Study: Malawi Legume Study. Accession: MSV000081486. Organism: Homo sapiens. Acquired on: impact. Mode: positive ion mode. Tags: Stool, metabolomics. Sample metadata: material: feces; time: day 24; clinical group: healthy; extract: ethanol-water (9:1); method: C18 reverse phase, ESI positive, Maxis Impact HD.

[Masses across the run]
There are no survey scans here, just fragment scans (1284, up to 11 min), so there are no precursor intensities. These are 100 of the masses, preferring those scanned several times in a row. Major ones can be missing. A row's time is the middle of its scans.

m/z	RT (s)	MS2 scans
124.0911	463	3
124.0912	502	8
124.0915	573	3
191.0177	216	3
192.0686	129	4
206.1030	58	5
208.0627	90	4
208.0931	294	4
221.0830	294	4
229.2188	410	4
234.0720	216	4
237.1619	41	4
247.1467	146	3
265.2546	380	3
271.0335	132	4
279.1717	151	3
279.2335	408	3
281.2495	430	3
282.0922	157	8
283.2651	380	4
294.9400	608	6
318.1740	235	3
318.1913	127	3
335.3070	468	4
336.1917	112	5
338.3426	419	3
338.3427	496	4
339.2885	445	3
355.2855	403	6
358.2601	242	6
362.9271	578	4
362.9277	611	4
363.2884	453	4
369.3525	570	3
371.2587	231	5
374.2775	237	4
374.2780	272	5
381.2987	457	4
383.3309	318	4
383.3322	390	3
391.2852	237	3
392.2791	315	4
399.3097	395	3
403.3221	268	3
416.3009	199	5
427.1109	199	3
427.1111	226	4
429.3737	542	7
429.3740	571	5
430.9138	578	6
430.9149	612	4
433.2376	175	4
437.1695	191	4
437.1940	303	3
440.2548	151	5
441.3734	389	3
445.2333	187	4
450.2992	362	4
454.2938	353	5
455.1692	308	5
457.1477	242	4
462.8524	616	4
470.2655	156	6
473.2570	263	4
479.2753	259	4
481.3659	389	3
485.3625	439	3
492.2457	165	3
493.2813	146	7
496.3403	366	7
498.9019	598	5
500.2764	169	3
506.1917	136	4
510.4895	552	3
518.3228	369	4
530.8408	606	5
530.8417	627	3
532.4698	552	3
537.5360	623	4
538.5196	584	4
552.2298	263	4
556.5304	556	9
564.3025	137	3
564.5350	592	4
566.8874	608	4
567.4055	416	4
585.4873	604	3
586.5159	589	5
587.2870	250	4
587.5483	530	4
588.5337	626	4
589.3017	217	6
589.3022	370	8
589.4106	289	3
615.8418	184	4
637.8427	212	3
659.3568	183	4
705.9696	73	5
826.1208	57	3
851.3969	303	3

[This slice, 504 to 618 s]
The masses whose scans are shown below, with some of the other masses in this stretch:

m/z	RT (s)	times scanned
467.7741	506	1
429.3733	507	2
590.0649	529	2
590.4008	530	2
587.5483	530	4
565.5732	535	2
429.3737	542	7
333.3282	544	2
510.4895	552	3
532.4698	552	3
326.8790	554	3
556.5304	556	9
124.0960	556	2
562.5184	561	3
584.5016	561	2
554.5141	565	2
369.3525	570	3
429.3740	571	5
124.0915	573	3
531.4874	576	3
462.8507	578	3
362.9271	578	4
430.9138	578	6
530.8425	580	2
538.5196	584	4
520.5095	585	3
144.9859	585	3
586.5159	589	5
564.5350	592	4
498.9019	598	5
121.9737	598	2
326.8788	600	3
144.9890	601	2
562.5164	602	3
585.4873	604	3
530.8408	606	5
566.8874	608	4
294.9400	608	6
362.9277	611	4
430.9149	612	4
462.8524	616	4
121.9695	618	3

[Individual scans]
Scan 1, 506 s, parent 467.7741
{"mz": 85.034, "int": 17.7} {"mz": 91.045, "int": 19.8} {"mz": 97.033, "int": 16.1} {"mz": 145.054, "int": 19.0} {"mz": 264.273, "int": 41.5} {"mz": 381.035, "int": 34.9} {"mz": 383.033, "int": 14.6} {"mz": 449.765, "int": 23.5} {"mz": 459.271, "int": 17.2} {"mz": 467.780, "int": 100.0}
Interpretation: Precursor loses H2O to 449.765.

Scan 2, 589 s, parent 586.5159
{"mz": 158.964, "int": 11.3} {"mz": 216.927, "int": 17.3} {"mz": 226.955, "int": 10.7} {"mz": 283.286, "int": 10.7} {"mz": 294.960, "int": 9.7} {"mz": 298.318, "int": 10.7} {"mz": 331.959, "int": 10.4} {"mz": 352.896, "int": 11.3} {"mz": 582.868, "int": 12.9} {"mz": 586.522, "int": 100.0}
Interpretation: Ion formula C36H69NNaO3+; adduct and structure open. This ion alone may not settle the call.

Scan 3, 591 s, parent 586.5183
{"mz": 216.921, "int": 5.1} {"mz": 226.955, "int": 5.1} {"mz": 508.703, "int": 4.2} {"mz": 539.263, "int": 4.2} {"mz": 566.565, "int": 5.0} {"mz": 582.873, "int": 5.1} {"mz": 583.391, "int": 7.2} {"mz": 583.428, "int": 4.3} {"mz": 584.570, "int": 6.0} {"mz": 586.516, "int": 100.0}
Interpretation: Ion formula C36H69NNaO3+; adduct and structure open. This ion alone may not settle the call.

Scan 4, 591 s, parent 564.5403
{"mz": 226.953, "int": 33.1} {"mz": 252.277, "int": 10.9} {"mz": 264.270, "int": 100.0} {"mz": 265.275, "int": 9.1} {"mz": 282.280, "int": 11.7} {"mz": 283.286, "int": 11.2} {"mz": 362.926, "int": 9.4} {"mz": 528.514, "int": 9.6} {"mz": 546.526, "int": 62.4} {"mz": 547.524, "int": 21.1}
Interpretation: C36H70NO3+; most likely C36H69NO3 as [M+H]+. No structure assigned. This scan alone may not settle the call. Confidence 0.88.
Fragment ions:
  264.270: C18H34N+
  282.280: C18H36NO+
  528.514: C36H66NO+ (2 H2O lost)
  546.526: C36H68NO2+ (H2O lost)

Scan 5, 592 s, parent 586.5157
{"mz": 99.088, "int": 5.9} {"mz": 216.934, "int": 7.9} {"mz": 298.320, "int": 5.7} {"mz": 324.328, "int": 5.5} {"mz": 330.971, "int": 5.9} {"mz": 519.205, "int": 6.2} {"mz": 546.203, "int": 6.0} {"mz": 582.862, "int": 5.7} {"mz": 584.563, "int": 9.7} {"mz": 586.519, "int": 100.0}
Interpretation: Appears at about the same time as scan 4, and the two masses fit one molecule, C36H69NO3, as [M+H]+ there and [M+Na]+ here. So this ion is probably C36H69NNaO3+.

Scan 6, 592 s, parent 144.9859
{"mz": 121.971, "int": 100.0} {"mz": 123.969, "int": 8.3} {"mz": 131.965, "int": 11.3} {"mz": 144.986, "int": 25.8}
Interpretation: Ion formula probably C5H2N2NaS+. Much of the strong signal is not assigned to this ion.

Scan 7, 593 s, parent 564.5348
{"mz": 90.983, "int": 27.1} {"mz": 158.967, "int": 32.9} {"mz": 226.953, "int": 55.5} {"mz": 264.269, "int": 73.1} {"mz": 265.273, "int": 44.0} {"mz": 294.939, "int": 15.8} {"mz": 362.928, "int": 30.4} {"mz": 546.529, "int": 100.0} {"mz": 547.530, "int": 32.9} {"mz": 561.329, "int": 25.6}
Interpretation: Ion formula C36H70NO3+; adduct and structure open. Much of the strong signal is not assigned to this ion.

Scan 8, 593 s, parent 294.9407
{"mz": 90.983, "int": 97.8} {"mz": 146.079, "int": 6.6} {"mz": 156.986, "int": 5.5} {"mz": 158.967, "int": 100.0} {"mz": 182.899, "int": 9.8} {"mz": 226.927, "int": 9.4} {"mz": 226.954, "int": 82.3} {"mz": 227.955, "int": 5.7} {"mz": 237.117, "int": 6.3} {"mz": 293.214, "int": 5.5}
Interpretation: Reads as salt cluster ion. Confidence 0.80.

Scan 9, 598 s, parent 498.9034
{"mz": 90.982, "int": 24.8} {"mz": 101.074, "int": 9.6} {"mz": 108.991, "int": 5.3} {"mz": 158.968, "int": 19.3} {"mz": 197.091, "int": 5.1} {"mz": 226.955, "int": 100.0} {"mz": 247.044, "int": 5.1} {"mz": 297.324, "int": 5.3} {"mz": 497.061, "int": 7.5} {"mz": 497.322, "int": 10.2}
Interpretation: Reads as salt cluster ion. This scan alone may not settle the call. Confidence 0.65.

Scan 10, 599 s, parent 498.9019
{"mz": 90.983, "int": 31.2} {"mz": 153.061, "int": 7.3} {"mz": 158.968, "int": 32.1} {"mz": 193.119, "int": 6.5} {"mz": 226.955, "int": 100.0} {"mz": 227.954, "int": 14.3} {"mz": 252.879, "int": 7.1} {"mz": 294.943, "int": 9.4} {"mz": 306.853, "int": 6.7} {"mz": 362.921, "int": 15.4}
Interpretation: Reads as salt cluster ion. This scan alone may not settle the call. Confidence 0.63.

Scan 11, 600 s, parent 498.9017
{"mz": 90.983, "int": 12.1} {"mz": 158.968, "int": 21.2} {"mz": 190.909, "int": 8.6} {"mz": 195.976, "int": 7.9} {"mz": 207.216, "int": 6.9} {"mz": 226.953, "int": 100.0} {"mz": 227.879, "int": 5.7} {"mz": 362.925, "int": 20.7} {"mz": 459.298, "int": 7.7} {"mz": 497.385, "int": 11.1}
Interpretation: Reads as salt cluster ion. This scan alone may not settle the call. Confidence 0.66.

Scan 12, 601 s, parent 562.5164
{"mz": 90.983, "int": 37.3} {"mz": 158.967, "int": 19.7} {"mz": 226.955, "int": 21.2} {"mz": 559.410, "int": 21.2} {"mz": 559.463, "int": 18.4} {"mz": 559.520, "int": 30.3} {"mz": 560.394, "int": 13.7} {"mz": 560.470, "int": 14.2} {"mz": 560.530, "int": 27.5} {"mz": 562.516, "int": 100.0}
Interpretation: Ion formula probably C36H68NO3+. This scan alone may not settle the call. Much of the strong signal is not assigned to this ion.

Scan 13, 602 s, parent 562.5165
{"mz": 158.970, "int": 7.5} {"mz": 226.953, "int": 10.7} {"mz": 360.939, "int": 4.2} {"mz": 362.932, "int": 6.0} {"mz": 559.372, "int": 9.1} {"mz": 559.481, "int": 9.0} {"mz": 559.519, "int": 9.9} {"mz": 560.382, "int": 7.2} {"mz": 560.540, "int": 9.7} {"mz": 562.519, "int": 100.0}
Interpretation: Ion formula probably C36H68NO3+. This scan alone may not settle the call.

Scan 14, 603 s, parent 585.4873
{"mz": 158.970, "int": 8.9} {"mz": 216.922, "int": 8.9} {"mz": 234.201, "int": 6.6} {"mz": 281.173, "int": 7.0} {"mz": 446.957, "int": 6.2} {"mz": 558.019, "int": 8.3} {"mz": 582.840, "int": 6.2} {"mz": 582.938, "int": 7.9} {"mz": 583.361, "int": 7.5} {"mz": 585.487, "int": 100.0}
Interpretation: Ion formula probably C36H66NaO4+. This scan alone may not settle the call.

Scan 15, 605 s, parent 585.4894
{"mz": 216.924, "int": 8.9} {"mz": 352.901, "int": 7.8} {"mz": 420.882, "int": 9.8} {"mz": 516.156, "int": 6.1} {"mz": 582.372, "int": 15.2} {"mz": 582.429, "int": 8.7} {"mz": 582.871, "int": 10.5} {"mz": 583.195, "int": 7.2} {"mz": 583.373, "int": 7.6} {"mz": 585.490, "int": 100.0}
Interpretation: Ion formula probably C36H66NaO4+. This scan alone may not settle the call.

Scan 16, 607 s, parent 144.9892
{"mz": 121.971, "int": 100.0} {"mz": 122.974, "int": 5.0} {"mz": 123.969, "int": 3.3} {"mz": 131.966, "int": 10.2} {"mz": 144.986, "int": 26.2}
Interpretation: Reads as inorganic or metal-containing ion. Confidence 0.80.

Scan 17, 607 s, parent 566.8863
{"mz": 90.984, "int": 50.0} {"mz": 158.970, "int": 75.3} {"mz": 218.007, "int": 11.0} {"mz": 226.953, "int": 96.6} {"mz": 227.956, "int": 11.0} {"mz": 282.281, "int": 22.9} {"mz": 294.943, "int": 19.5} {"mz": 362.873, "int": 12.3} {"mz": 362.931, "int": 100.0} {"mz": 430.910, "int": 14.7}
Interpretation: Reads as salt cluster ion. This scan alone may not settle the call. Confidence 0.73.

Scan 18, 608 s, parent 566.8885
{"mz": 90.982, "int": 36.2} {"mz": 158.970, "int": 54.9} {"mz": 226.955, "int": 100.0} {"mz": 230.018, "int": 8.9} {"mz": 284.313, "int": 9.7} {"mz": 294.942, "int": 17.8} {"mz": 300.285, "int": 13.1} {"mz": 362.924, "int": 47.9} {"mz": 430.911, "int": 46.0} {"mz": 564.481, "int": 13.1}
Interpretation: Reads as salt cluster ion. This scan alone may not settle the call. Confidence 0.67.

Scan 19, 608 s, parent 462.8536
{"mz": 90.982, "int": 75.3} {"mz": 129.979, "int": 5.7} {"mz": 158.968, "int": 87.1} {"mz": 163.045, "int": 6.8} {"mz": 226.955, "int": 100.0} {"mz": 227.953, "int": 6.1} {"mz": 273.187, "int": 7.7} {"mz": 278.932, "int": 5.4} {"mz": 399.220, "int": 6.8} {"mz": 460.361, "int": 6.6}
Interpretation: Reads as inorganic or metal-containing ion. This scan alone may not settle the call. Confidence 0.59.

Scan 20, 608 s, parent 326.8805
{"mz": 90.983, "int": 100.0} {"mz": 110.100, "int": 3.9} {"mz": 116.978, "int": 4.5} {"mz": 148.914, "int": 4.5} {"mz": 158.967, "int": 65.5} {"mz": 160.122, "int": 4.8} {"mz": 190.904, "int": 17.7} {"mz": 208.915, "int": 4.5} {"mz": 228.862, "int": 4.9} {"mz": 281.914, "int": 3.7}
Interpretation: Reads as inorganic or metal-containing ion. This scan alone may not settle the call. Confidence 0.60.

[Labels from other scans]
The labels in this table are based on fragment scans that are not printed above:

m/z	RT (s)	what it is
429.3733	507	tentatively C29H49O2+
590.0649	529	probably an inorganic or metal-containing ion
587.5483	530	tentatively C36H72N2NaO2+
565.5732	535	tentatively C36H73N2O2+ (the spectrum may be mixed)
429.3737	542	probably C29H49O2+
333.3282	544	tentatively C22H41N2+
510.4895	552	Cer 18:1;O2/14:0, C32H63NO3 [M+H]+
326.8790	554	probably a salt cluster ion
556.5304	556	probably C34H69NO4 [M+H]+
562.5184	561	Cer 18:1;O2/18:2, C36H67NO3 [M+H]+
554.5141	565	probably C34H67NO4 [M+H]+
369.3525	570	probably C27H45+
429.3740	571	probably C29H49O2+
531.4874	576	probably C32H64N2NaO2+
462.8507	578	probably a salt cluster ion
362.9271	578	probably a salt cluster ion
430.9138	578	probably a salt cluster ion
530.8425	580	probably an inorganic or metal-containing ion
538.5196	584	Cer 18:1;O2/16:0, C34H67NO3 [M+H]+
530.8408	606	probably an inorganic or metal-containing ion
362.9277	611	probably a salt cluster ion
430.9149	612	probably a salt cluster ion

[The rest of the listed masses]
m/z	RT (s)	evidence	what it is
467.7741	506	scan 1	unlabelled
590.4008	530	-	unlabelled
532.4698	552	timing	probably [M+Na]+ of the molecule that gives 510.4895 (Cer 18:1;O2/14:0)
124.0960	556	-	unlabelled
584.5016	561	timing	probably [M+Na]+ of the molecule that gives 562.5184 (Cer 18:1;O2/18:2)
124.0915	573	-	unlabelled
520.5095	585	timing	probably [M+H-H2O]+ of the molecule that gives 538.5196 (Cer 18:1;O2/16:0)
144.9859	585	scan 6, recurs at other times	tentatively C5H2N2NaS+ (the spectrum may be mixed) (perhaps background, or a peak's tail)
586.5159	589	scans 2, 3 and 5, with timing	probably [M+Na]+ of the molecule that gives 564.5350 (C36H69NO3)
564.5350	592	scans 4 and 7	probably C36H69NO3 [M+H]+
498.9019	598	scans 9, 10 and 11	probably a salt cluster ion
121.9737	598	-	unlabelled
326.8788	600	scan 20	probably an inorganic or metal-containing ion
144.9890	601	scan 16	probably an inorganic or metal-containing ion
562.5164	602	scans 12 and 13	tentatively C36H68NO3+ (the spectrum may be mixed)
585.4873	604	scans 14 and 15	tentatively C36H66NaO4+
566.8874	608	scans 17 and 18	probably a salt cluster ion
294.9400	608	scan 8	probably a salt cluster ion
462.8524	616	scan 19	probably an inorganic or metal-containing ion
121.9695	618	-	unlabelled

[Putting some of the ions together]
- At 552 s, 2 masses probably come from one molecule, Cer 18:1;O2/14:0 (C32H63NO3): 510.4895 [M+H]+ and 532.4698 [M+Na]+.
- At 561 s, 2 masses probably come from one molecule, Cer 18:1;O2/18:2 (C36H67NO3): 562.5184 [M+H]+ and 584.5016 [M+Na]+.
- At 584 s, 2 masses probably come from one molecule, Cer 18:1;O2/16:0 (C34H67NO3): 538.5196 [M+H]+ and 520.5095 [M+H-H2O]+.
- At 592 s, 2 masses probably come from one molecule, C36H69NO3: 564.5350 [M+H]+ and 586.5159 [M+Na]+.